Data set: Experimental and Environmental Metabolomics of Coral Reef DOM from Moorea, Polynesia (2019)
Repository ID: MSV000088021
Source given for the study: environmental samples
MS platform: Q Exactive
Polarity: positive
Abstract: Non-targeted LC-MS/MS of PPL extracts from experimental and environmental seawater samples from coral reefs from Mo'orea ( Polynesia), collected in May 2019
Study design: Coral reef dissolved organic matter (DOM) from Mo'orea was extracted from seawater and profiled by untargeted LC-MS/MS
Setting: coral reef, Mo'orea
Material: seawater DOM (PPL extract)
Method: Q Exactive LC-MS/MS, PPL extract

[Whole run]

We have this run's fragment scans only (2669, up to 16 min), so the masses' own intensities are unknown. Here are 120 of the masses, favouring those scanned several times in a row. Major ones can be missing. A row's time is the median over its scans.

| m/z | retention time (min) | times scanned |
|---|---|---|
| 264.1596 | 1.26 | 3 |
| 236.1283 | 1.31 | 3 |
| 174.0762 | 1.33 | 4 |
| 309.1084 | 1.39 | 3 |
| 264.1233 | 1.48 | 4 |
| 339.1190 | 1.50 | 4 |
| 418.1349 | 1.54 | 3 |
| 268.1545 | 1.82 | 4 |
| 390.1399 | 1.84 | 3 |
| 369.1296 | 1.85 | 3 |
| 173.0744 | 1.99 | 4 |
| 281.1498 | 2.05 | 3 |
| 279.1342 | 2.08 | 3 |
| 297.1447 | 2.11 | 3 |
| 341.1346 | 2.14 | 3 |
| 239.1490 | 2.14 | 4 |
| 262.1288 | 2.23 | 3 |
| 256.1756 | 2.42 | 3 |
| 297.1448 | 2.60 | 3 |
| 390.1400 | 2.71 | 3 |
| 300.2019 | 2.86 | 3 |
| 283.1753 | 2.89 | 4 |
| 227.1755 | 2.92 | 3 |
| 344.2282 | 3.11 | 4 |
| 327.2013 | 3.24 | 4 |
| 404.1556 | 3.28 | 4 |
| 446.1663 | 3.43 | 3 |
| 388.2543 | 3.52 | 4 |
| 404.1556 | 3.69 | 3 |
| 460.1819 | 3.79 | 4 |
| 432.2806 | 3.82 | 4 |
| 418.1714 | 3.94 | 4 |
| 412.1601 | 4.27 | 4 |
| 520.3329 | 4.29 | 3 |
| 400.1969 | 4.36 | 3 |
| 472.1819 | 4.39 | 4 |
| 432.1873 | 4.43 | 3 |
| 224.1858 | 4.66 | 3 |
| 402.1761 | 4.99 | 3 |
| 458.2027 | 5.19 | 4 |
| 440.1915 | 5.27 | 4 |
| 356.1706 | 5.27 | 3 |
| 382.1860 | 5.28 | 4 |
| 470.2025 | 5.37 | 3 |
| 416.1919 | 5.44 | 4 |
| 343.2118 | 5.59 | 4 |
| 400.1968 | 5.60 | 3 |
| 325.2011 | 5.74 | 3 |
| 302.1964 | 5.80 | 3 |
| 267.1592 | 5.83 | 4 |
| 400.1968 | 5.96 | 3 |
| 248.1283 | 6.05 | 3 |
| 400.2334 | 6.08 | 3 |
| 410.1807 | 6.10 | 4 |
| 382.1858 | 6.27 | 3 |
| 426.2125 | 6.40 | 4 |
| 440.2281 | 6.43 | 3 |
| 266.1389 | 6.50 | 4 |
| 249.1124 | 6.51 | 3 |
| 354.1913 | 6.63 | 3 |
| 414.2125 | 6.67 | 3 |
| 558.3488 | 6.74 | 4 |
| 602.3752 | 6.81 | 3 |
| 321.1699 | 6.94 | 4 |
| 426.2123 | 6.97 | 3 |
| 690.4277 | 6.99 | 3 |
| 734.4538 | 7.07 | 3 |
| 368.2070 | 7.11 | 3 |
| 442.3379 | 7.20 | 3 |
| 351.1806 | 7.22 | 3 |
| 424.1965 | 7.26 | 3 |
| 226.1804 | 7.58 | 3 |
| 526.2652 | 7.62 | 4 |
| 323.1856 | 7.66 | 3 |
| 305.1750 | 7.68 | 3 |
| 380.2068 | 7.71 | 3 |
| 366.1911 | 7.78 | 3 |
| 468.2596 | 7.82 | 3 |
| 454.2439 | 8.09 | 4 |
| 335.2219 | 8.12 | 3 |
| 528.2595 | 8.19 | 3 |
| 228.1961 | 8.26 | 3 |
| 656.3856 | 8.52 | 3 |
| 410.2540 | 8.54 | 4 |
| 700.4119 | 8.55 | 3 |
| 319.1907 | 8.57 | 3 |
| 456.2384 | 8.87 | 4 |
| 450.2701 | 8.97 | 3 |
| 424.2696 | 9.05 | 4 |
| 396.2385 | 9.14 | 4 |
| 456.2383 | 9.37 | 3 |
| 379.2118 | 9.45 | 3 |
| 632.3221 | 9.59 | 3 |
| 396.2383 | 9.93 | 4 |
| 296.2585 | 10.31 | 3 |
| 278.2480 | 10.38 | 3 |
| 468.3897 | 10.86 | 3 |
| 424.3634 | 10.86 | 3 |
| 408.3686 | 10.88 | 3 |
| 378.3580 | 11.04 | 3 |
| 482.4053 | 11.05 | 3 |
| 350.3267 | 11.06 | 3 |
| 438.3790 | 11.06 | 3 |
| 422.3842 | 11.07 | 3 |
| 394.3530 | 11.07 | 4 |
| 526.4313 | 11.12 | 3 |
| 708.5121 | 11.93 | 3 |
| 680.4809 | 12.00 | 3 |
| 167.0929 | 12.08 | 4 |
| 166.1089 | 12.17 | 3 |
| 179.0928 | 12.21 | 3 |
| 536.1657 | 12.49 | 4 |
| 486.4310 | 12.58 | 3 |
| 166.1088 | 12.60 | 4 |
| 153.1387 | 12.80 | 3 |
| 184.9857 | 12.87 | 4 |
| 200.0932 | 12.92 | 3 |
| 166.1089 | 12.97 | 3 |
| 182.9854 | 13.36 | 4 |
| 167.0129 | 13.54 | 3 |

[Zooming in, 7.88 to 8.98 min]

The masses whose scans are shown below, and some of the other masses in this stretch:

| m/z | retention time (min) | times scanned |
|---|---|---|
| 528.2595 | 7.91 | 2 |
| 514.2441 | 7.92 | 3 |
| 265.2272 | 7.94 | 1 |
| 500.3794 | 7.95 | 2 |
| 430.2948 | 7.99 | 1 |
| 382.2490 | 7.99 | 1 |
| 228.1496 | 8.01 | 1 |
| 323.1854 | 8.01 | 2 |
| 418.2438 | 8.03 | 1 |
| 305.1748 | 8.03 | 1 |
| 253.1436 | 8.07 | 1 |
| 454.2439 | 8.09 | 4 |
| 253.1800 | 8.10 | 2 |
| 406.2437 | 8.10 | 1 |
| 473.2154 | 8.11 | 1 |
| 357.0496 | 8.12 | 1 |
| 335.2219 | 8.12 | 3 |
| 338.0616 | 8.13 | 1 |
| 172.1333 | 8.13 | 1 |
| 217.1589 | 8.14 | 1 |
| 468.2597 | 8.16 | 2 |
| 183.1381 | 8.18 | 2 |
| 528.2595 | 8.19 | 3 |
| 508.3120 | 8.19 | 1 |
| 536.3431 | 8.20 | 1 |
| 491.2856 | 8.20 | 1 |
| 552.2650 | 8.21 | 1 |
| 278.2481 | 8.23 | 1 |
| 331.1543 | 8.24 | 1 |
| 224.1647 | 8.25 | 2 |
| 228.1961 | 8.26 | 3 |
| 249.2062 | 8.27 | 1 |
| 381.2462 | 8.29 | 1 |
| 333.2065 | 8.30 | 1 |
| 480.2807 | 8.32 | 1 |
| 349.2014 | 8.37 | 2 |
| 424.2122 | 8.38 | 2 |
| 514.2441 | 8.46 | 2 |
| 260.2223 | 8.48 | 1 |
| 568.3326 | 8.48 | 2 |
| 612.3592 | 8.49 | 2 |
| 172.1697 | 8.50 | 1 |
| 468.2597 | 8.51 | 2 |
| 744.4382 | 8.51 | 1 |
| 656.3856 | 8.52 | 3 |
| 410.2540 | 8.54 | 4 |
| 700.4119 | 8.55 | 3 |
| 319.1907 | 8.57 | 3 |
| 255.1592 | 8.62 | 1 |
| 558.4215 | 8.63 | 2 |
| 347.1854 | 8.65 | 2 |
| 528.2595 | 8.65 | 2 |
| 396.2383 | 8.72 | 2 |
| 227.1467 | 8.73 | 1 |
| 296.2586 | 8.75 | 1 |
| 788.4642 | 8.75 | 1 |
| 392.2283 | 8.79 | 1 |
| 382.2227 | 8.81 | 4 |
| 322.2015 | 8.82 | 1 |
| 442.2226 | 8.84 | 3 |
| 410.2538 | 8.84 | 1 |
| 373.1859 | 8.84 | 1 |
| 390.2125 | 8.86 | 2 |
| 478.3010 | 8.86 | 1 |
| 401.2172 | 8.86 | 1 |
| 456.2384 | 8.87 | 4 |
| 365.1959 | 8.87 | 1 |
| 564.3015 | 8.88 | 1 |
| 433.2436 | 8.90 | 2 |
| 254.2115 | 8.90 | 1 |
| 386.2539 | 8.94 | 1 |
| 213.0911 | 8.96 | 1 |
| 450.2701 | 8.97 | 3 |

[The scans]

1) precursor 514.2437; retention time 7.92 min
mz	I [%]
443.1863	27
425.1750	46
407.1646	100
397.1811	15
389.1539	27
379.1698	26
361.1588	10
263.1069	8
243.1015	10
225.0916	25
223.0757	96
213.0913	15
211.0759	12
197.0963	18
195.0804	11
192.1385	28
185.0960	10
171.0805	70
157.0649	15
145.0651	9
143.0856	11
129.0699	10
Composition C28H36NO8+; not identified further.
Annotated peaks:
  443.1863 C28H27O5+
  425.1750 C28H25O4+
  397.1811 C27H25O3+
  379.1698 C27H23O2+
  263.1069 C18H15O2+
  243.1015 C15H15O3+
  225.0916 C15H13O2+
  223.0757 C15H11O2+
  213.0913 C14H13O2+
  211.0759 C14H11O2+
  197.0963 C14H13O+
  195.0804 C14H11O+
  192.1385 C12H18NO+
  185.0960 C13H13O+
  171.0805 C12H11O+
  157.0649 C11H9O+
  145.0651 C10H9O+
  143.0856 C11H11+
  129.0699 C10H9+

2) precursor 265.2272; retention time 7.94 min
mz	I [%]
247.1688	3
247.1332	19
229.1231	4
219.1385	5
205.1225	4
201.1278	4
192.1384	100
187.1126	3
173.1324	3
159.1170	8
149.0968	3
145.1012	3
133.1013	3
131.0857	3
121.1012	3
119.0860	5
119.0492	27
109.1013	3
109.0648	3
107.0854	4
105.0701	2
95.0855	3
Best ion formula, uncertain: C16H29N2O+. This spectrum alone may not be enough to confirm it.
Annotated peaks:
  192.1384 C12H18NO+
  119.0860 C9H11+
  119.0492 C8H7O+
  107.0854 C8H11+

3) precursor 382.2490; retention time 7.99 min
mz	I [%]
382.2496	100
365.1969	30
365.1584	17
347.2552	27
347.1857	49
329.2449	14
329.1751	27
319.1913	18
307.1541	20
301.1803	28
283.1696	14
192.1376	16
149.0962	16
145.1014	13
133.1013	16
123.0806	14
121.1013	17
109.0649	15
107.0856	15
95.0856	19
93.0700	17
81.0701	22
Low-mass fragments fit 149.0962 C10H13O+, 145.1014 C11H13+, 133.1013 C10H13+, 123.0806 C8H11O+, 121.1013 C9H13+, 109.0649 C7H9O+, 107.0856 C8H11+, 95.0856 C7H11+, 93.0700 C7H9+, 81.0701 C6H9+. No confident formula. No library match.

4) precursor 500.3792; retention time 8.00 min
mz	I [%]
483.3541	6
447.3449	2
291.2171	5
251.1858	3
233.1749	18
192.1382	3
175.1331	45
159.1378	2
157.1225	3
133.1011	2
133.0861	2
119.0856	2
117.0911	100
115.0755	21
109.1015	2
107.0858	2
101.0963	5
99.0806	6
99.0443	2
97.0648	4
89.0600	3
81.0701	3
Likely PPG (8), CC(O)COC(C)COC(C)COC(C)COC(C)COC(C)COC(C)COC(C)CO (C24H50O9, [M+NH4]+). Class: Organooxygen compounds.
Annotated peaks:
  483.3541 C24H51O9+
  233.1749 C12H25O4+
  175.1331 C9H19O3+
  117.0911 C6H13O2+
  115.0755 C6H11O2+
  101.0963 C6H13O+
  99.0806 C6H11O+
Structure candidates for C24H50O9 [M+NH4]+, most likely first:
  PPG (8), CC(O)COC(C)COC(C)COC(C)COC(C)COC(C)COC(C)COC(C)CO: 76%
  OCCCOCCCOCCCOCCCOCCCOCCCOCCCOCCCO: 5%
  CC(O)COC(C)COC(C)COC(C)COCC(C)OCC(C)OCC(C)OCC(C)O: 4%
  none of these: 15%

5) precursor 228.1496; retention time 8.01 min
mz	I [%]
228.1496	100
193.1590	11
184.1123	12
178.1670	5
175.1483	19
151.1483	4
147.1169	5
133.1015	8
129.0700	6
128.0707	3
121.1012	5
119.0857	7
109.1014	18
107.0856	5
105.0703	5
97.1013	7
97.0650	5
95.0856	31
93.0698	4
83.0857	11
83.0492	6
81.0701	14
Composition C14H18N3+; not identified further. A better scan would help confirm this.
Annotated peaks:
  228.1496 C14H18N3+ precursor
  184.1123 C13H14N+
  147.1169 C11H15+
  133.1015 C10H13+
  129.0700 C10H9+
  121.1012 C9H13+
  119.0857 C9H11+
  109.1014 C8H13+
  107.0856 C8H11+
  105.0703 C8H9+
  97.1013 C7H13+
  95.0856 C7H11+
  93.0698 C7H9+
  83.0857 C6H11+
  81.0701 C6H9+

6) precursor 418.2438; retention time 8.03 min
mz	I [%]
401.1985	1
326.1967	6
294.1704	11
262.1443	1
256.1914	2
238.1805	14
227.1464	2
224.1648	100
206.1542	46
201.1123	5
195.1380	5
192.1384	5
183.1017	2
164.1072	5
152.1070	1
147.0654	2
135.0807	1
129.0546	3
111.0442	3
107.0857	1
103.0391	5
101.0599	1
Best ion formula, uncertain: C20H36NO8+.
Annotated peaks:
  326.1967 C17H28NO5+
  238.1805 C14H24NO2+
  224.1648 C13H22NO2+
  206.1542 C13H20NO+
  201.1123 C10H17O4+
  195.1380 C12H19O2+
  192.1384 C12H18NO+
  164.1072 C10H14NO+
  103.0391 C4H7O3+

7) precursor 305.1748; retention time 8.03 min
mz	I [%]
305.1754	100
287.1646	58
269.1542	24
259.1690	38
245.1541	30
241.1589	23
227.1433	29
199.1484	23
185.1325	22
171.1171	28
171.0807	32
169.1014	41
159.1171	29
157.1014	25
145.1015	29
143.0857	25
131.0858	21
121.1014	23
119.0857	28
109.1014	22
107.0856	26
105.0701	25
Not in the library, but it fragments like Damsin (C=C1C(=O)OC2C1CCC(C)C1CCC(=O)C12C) offset by +56.0262 = +C3H4O. (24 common, 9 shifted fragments) Formula C18H24O4, [M+H]+. Treat the relationship as a lead only.
Annotated peaks:
  305.1754 C18H25O4+ precursor
  287.1646 C18H23O3+
  269.1542 C18H21O2+
  259.1690 C17H23O2+
  245.1541 C16H21O2+
  241.1589 C17H21O+
  227.1433 C16H19O+
  185.1325 C14H17+
  171.1171 C13H15+
  171.0807 C12H11O+
  169.1014 C13H13+
  159.1171 C12H15+
  157.1014 C12H13+
  145.1015 C11H13+
  143.0857 C11H11+
  131.0858 C10H11+
  121.1014 C9H13+
  119.0857 C9H11+
  107.0856 C8H11+
  105.0701 C8H9+

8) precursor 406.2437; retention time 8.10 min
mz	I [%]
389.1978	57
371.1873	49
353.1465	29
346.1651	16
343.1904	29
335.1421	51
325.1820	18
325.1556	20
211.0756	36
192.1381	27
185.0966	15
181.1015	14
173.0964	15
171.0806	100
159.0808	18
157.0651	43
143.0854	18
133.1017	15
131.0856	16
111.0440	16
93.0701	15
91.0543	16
Composition C19H36NO8+; not identified further. A better scan would help confirm this.
Annotated peaks:
  211.0756 C14H11O2+
  192.1381 C12H18NO+
  185.0966 C13H13O+
  181.1015 C14H13+
  173.0964 C12H13O+
  171.0806 C12H11O+
  159.0808 C11H11O+
  157.0651 C11H9O+
  143.0854 C11H11+
  133.1017 C10H13+
  131.0856 C10H11+
  111.0440 C6H7O2+
  93.0701 C7H9+
  91.0543 C7H7+

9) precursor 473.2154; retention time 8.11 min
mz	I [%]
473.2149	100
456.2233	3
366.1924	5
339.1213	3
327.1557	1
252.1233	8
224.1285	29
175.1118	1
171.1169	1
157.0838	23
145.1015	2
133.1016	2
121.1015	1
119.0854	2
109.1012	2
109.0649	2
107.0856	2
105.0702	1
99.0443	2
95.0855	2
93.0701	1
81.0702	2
Composition C24H34NaO8+; not identified further. Another ion of the same compound would help confirm this.

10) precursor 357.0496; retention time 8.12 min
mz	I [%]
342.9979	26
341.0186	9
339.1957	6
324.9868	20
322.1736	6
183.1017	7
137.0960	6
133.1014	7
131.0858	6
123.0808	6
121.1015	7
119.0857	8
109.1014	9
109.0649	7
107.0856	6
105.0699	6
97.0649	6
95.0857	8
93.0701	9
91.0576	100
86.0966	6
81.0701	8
Low-mass fragments fit 137.0960 C9H13O+, 133.1014 C10H13+, 131.0858 C10H11+, 123.0808 C8H11O+, 121.1015 C9H13+, 119.0857 C9H11+, 109.1014 C8H13+, 109.0649 C7H9O+, 107.0856 C8H11+, 105.0699 C8H9+, 97.0649 C6H9O+, 95.0857 C7H11+, 93.0701 C7H9+, 86.0966 C5H12N+, 81.0701 C6H9+. Candidate ion formulas, none certain: C15H18ClN2O2S2+, score 0.16. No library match.

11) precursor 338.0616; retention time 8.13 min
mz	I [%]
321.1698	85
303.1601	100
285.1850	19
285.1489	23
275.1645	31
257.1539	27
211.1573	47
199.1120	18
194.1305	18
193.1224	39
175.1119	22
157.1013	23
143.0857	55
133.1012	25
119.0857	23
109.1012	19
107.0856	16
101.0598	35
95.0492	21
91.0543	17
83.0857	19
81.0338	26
Low-mass fragments fit 133.1012 C10H13+, 119.0857 C9H11+, 109.1012 C8H13+, 107.0856 C8H11+, 101.0598 C5H9O2+, 95.0492 C6H7O+, 91.0543 C7H7+, 83.0857 C6H11+, 81.0338 C5H5O+. No confident formula. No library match.

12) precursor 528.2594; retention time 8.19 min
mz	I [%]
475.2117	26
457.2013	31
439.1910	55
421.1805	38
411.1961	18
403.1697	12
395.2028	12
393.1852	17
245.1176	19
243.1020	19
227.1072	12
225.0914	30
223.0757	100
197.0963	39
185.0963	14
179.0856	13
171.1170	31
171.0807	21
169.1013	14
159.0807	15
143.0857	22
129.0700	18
Ion C29H38NO8+, likely [M+NH4]+ of C29H34O8; structure open.
Annotated peaks:
  475.2117 C29H31O6+
  457.2013 C29H29O5+
  439.1910 C29H27O4+
  411.1961 C28H27O3+
  393.1852 C28H25O2+
  245.1176 C15H17O3+
  243.1020 C15H15O3+
  227.1072 C15H15O2+
  225.0914 C15H13O2+
  223.0757 C15H11O2+
  197.0963 C14H13O+
  185.0963 C13H13O+
  179.0856 C14H11+
  171.1170 C13H15+
  171.0807 C12H11O+
  169.1013 C13H13+
  159.0807 C11H11O+
  143.0857 C11H11+
  129.0700 C10H9+

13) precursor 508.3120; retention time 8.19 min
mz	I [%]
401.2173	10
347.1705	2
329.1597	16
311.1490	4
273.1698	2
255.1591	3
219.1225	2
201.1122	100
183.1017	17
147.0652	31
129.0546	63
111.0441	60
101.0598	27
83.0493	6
Likely O=C(CCCCC(=O)OCCCCOC(=O)CCCCC(=O)OCCCCO)OCCCCO (C24H42O10, [M+NH4]+). Class: Carboxylic acids and derivatives.
Annotated peaks:
  201.1122 C10H17O4+
  183.1017 C10H15O3+
  147.0652 C6H11O4+
  129.0546 C6H9O3+
  111.0441 C6H7O2+
  101.0598 C5H9O2+
  83.0493 C5H7O+
Structure candidates for C24H42O10 [M+NH4]+, most likely first:
  O=C(CCCCC(=O)OCCCCOC(=O)CCCCC(=O)OCCCCO)OCCCCO: 78%
  none of these: 22%

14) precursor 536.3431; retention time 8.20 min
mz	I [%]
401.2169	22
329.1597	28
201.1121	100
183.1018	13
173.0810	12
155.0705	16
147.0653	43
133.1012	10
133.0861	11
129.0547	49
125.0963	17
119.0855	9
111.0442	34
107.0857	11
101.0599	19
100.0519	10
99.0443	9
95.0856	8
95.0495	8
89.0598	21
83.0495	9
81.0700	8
Ion C26H50NO10+, likely [M+NH4]+ of C26H46O10; structure open.
Annotated peaks:
  201.1121 C10H17O4+
  183.1018 C10H15O3+
  173.0810 C8H13O4+
  155.0705 C8H11O3+
  147.0653 C6H11O4+
  133.1012 C10H13+
  133.0861 C6H13O3+
  129.0547 C6H9O3+
  125.0963 C8H13O+
  119.0855 C9H11+
  111.0442 C6H7O2+
  107.0857 C8H11+
  101.0599 C5H9O2+
  99.0443 C5H7O2+
  95.0856 C7H11+
  95.0495 C6H7O+
  89.0598 C4H9O2+
  83.0495 C5H7O+
  81.0700 C6H9+

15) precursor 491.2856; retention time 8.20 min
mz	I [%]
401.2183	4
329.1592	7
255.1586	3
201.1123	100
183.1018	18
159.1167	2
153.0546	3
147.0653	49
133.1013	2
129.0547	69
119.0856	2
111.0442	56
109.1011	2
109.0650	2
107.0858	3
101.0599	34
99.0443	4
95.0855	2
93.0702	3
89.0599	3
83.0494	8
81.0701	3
Appears at about the same time as scan 13, and together they fit one molecule, C24H42O10, as [M+NH4]+ there and [M+H]+ here. Likely O=C(CCCCC(=O)OCCCCOC(=O)CCCCC(=O)OCCCCO)OCCCCO (C24H42O10, [M+H]+). Class: Carboxylic acids and derivatives.
Annotated peaks:
  329.1592 C16H25O7+
  201.1123 C10H17O4+
  183.1018 C10H15O3+
  147.0653 C6H11O4+
  129.0547 C6H9O3+
  111.0442 C6H7O2+
  101.0599 C5H9O2+
  83.0494 C5H7O+
Structure candidates for C24H42O10 [M+H]+, most likely first:
  O=C(CCCCC(=O)OCCCCOC(=O)CCCCC(=O)OCCCCO)OCCCCO: 71%
  none of these: 29%

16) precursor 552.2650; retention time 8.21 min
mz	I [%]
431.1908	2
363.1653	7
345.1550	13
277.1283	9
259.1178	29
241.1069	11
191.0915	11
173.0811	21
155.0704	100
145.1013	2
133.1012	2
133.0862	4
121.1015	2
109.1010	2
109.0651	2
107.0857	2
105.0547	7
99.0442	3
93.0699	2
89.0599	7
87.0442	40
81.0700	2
Likely CC(O)CC(=O)OC(C)CC(=O)OC(C)CC(=O)OC(C)CC(=O)OC(C)CC(=O)OC(C)CC(=O)O (C24H38O13, [M+NH4]+). Class: Carboxylic acids and derivatives.
Annotated peaks:
  363.1653 C16H27O9+
  345.1550 C16H25O8+
  277.1283 C12H21O7+
  259.1178 C12H19O6+
  241.1069 C12H17O5+
  191.0915 C8H15O5+
  173.0811 C8H13O4+
  155.0704 C8H11O3+
  133.0862 C6H13O3+
  105.0547 C4H9O3+
  89.0599 C4H9O2+
  87.0442 C4H7O2+
Structure candidates for C24H38O13 [M+NH4]+, most likely first:
  CC(O)CC(=O)OC(C)CC(=O)OC(C)CC(=O)OC(C)CC(=O)OC(C)CC(=O)OC(C)CC(=O)O: 75%
  none of these: 25%

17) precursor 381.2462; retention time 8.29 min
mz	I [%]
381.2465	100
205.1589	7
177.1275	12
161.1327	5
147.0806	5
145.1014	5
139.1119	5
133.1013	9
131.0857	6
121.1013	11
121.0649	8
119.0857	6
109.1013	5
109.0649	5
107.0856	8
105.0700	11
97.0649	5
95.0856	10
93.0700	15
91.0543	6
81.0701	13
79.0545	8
Candidate ion formulas, none certain: C22H37O3S+, score 0.53. If C22H37O3S+: assigned ions: 205.1589 C14H21O+, 177.1275 C12H17O+, 161.1327 C12H17+, 147.0806 C10H11O+, 145.1014 C11H13+, 139.1119 C9H15O+, 133.1013 C10H13+, 131.0857 C10H11+, 121.1013 C9H13+, 121.0649 C8H9O+, 119.0857 C9H11+, 109.1013 C8H13+, 109.0649 C7H9O+, 107.0856 C8H11+, 105.0700 C8H9+, 97.0649 C6H9O+, 95.0856 C7H11+, 93.0700 C7H9+, 91.0543 C7H7+, 81.0701 C6H9+, 79.0545 C6H7+. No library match.

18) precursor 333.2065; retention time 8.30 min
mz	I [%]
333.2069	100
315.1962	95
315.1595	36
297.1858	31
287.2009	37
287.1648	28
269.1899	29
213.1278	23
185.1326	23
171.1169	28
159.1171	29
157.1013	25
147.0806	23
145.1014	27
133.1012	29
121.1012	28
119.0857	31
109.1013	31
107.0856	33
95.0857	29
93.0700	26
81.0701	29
Ion C20H29O4+, likely [M+H]+ of C20H28O4; structure open.
Annotated peaks:
  333.2069 C20H29O4+ precursor
  315.1962 C20H27O3+
  297.1858 C20H25O2+
  287.2009 C19H27O2+
  287.1648 C18H23O3+
  269.1899 C19H25O+
  213.1278 C15H17O+
  185.1326 C14H17+
  171.1169 C13H15+
  159.1171 C12H15+
  157.1013 C12H13+
  147.0806 C10H11O+
  145.1014 C11H13+
  133.1012 C10H13+
  121.1012 C9H13+
  119.0857 C9H11+
  109.1013 C8H13+
  107.0856 C8H11+
  95.0857 C7H11+
  93.0700 C7H9+
  81.0701 C6H9+

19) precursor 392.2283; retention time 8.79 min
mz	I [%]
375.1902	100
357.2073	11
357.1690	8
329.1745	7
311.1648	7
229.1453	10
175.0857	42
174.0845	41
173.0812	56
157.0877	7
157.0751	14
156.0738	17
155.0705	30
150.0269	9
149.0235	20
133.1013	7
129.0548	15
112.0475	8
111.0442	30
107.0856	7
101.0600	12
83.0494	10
Best ion formula, uncertain: C18H34NO8+.

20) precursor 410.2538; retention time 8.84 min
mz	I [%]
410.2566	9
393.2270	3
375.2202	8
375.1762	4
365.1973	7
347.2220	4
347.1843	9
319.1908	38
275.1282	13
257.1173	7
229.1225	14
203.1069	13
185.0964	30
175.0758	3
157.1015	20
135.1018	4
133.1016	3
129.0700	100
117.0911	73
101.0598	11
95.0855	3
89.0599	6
Ion C22H36NO6+, likely [M+NH4]+ of C22H32O6; structure open.
Annotated peaks:
  410.2566 C22H36NO6+ precursor
  365.1973 C20H29O6+
  319.1908 C19H27O4+
  203.1069 C13H15O2+
  185.0964 C13H13O+
  157.1015 C12H13+
  135.1018 C6H15O3+
  129.0700 C10H9+
  117.0911 C6H13O2+
  101.0598 C5H9O2+

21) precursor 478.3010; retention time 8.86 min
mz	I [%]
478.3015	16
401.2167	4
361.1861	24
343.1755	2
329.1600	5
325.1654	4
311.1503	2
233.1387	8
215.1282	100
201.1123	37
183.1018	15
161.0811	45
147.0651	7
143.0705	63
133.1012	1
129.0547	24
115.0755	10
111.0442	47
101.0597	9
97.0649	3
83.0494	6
Ion C23H44NO9+, likely [M+NH4]+ of C23H40O9; structure open.
Annotated peaks:
  478.3015 C23H44NO9+ precursor
  401.2167 C20H33O8+
  361.1861 C17H29O8+
  233.1387 C11H21O5+
  215.1282 C11H19O4+
  201.1123 C10H17O4+
  183.1018 C10H15O3+
  161.0811 C7H13O4+
  147.0651 C6H11O4+
  143.0705 C7H11O3+
  129.0547 C6H9O3+
  115.0755 C6H11O2+
  111.0442 C6H7O2+
  101.0597 C5H9O2+
  83.0494 C5H7O+

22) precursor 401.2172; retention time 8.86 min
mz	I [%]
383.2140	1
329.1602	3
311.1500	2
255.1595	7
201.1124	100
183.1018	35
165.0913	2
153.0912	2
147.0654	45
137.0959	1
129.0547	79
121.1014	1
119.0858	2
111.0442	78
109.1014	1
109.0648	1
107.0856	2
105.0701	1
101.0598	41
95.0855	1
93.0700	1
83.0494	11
Composition C20H33O8+; not identified further. Class: Carboxylic acids and derivatives.
Annotated peaks:
  255.1595 C14H23O4+
  201.1124 C10H17O4+
  183.1018 C10H15O3+
  147.0654 C6H11O4+
  129.0547 C6H9O3+
  111.0442 C6H7O2+
  101.0598 C5H9O2+
  83.0494 C5H7O+

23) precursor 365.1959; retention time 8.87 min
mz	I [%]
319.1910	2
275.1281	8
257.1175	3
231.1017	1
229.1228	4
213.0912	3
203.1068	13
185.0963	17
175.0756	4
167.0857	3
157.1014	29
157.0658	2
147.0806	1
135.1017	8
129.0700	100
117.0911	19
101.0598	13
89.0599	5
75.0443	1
Ion C20H29O6+, likely [M+H]+ of C20H28O6; structure open.
Annotated peaks:
  275.1281 C16H19O4+
  203.1068 C13H15O2+
  185.0963 C13H13O+
  157.1014 C12H13+
  135.1017 C6H15O3+
  129.0700 C10H9+
  117.0911 C6H13O2+
  101.0598 C5H9O2+
  89.0599 C4H9O2+

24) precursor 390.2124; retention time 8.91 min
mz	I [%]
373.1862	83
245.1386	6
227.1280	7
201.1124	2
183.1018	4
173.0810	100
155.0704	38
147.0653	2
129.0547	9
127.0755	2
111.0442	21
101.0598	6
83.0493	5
Ion C18H32NO8+, likely [M+NH4]+ of C18H28O8; structure open. Class: Carboxylic acids and derivatives.
Annotated peaks:
  373.1862 C18H29O8+
  245.1386 C12H21O5+
  227.1280 C12H19O4+
  173.0810 C8H13O4+
  155.0704 C8H11O3+
  129.0547 C6H9O3+
  111.0442 C6H7O2+
  101.0598 C5H9O2+
  83.0493 C5H7O+
Structure candidates for C18H28O8 [M+NH4]+, most likely first:
  O=C1CCCCC(=O)OCCOC(=O)CCCCC(=O)OCCCCO1 (in silico): 11%
  none of these: 89%

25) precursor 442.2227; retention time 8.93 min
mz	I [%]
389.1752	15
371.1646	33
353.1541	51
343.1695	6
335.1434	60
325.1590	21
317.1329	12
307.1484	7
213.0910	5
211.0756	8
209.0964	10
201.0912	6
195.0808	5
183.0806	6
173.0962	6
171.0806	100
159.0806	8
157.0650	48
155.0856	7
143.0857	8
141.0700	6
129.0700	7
Ion C25H32NO6+, likely [M+NH4]+ of C25H28O6; structure open.
Annotated peaks:
  389.1752 C25H25O4+
  371.1646 C25H23O3+
  353.1541 C25H21O2+
  343.1695 C24H23O2+
  325.1590 C24H21O+
  307.1484 C24H19+
  213.0910 C14H13O2+
  211.0756 C14H11O2+
  209.0964 C15H13O+
  201.0912 C13H13O2+
  195.0808 C14H11O+
  183.0806 C13H11O+
  173.0962 C12H13O+
  171.0806 C12H11O+
  159.0806 C11H11O+
  157.0650 C11H9O+
  155.0856 C12H11+
  143.0857 C11H11+
  141.0700 C11H9+
  129.0700 C10H9+

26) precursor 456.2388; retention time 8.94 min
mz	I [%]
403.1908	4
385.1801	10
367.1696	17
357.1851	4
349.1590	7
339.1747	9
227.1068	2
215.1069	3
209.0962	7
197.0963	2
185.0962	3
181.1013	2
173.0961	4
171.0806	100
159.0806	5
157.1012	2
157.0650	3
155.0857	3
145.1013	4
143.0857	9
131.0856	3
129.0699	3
Ion C26H34NO6+, likely [M+NH4]+ of C26H30O6; structure open.
Annotated peaks:
  403.1908 C26H27O4+
  385.1801 C26H25O3+
  367.1696 C26H23O2+
  339.1747 C25H23O+
  209.0962 C15H13O+
  171.0806 C12H11O+
  159.0806 C11H11O+
  143.0857 C11H11+

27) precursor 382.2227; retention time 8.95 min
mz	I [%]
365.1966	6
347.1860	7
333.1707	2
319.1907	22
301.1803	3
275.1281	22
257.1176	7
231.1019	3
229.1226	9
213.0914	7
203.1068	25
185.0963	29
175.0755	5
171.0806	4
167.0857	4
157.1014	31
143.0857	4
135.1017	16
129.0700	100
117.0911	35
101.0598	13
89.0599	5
Ion C20H32NO6+, likely [M+NH4]+ of C20H28O6; structure open.
Annotated peaks:
  365.1966 C20H29O6+
  347.1860 C20H27O5+
  319.1907 C19H27O4+
  203.1068 C13H15O2+
  185.0963 C13H13O+
  175.0755 C11H11O2+
  167.0857 C13H11+
  157.1014 C12H13+
  135.1017 C6H15O3+
  129.0700 C10H9+
  117.0911 C6H13O2+
  101.0598 C5H9O2+
  89.0599 C4H9O2+

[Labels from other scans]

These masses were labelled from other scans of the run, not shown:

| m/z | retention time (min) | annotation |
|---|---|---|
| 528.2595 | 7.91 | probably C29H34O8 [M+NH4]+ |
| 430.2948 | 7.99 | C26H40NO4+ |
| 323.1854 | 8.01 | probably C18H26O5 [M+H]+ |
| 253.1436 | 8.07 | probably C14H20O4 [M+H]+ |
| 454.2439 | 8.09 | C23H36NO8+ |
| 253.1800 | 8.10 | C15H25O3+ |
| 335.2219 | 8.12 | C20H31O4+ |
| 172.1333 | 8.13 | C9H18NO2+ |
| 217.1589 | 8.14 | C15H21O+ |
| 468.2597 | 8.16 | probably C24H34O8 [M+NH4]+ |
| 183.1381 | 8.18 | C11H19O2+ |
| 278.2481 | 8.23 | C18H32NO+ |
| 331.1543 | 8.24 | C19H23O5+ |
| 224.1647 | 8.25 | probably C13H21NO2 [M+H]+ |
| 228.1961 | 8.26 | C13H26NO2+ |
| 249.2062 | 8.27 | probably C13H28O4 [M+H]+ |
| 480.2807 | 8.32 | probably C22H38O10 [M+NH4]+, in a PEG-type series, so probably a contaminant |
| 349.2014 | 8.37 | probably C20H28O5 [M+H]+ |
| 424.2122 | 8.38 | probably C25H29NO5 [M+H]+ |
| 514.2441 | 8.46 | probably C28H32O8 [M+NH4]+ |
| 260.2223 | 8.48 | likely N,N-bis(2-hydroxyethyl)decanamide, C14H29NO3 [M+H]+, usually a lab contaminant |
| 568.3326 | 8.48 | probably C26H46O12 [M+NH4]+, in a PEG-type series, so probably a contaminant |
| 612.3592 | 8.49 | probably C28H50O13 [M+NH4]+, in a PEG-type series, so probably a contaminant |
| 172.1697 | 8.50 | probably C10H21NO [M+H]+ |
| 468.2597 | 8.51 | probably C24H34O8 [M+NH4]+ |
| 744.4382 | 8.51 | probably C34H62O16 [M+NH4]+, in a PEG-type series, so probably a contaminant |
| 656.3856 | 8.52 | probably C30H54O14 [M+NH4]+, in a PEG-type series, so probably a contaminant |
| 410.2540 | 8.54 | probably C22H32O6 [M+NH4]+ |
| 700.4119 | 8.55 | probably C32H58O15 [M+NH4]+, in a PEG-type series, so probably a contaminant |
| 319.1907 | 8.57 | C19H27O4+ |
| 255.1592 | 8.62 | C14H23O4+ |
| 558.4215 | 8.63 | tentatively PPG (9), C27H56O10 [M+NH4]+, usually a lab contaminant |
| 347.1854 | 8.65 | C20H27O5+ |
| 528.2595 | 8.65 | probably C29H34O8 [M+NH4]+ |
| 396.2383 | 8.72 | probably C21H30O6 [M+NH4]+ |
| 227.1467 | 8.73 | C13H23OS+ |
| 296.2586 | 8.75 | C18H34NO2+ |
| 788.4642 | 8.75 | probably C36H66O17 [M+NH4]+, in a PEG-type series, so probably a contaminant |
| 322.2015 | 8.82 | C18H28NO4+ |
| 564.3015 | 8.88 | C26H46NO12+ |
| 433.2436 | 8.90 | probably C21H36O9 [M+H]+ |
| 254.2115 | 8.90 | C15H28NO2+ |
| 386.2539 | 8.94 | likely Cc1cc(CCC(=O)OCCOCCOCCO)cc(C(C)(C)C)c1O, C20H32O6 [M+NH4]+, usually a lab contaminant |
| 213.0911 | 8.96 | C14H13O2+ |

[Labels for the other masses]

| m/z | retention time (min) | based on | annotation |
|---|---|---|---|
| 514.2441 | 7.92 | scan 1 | C28H36NO8+ |
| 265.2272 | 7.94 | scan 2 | tentatively C16H29N2O+ |
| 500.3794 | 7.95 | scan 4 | likely PPG (8), C24H50O9 [M+NH4]+, usually a lab contaminant |
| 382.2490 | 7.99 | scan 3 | unassigned |
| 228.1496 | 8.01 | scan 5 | probably C14H18N3+ |
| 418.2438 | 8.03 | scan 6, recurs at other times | tentatively C20H36NO8+ (perhaps background, or a peak's tail) |
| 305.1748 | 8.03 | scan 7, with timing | probably [M+H-H2O]+ of the molecule that gives 323.1854 (C18H26O5) |
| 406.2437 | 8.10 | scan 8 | probably C19H36NO8+ |
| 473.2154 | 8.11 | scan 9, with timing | probably [M+Na]+ of the molecule that gives 468.2597 (C24H34O8) |
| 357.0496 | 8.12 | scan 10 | unassigned |
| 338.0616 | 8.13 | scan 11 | unassigned |
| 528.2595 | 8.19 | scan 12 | probably C29H34O8 [M+NH4]+ |
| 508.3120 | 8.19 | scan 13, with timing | probably [M+NH4]+ of the molecule that gives 491.2856 (C24H42O10), usually a lab contaminant |
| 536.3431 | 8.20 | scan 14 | probably C26H46O10 [M+NH4]+ |
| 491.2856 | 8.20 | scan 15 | likely O=C(CCCCC(=O)OCCCCOC(=O)CCCCC(=O)OCCCCO)OCCCCO, C24H42O10 [M+H]+, usually a lab contaminant |
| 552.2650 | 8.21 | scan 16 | likely CC(O)CC(=O)OC(C)CC(=O)OC(C)CC(=O)OC(C)CC(=O)OC(C)CC(=O)OC(C)CC(=O)O, C24H38O13 [M+NH4]+, usually a lab contaminant |
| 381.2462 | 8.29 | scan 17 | unassigned |
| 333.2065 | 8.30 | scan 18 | probably C20H28O4 [M+H]+ |
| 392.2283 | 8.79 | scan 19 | tentatively C18H34NO8+ |
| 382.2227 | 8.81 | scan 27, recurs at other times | probably C20H28O6 [M+NH4]+ (perhaps background, or a peak's tail) |
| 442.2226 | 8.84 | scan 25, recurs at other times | probably C25H28O6 [M+NH4]+ (perhaps background, or a peak's tail) |
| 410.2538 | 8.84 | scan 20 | probably C22H32O6 [M+NH4]+ |
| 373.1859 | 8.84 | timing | probably [M+H]+ of the molecule that gives 390.2125 (C18H28O8) |
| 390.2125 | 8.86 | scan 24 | probably C18H28O8 [M+NH4]+ |
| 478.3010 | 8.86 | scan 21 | probably C23H40O9 [M+NH4]+ |
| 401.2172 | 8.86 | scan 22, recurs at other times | C20H33O8+ (perhaps background, or a peak's tail) |
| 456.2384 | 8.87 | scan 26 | probably C26H30O6 [M+NH4]+ |
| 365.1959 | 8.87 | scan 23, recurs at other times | probably C20H28O6 [M+H]+ (perhaps background, or a peak's tail) |
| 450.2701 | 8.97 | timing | probably [M+NH4]+ of the molecule that gives 433.2436 (C21H36O9) |

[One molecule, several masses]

- At 8.01 min, 2 masses probably come from one molecule, C18H26O5: 323.1854 [M+H]+ and 305.1748 [M+H-H2O]+.
- At 8.16 min, 2 masses probably come from one molecule, C24H34O8: 468.2597 [M+NH4]+ and 473.2154 [M+Na]+.
- At 8.20 min, 2 masses probably come from one molecule, likely O=C(CCCCC(=O)OCCCCOC(=O)CCCCC(=O)OCCCCO)OCCCCO (C24H42O10), usually a lab contaminant: 491.2856 [M+H]+ and 508.3120 [M+NH4]+.
- At 8.86 min, 2 masses probably come from one molecule, C18H28O8: 390.2125 [M+NH4]+ and 373.1859 [M+H]+.
- At 8.90 min, 2 masses probably come from one molecule, C21H36O9: 433.2436 [M+H]+ and 450.2701 [M+NH4]+.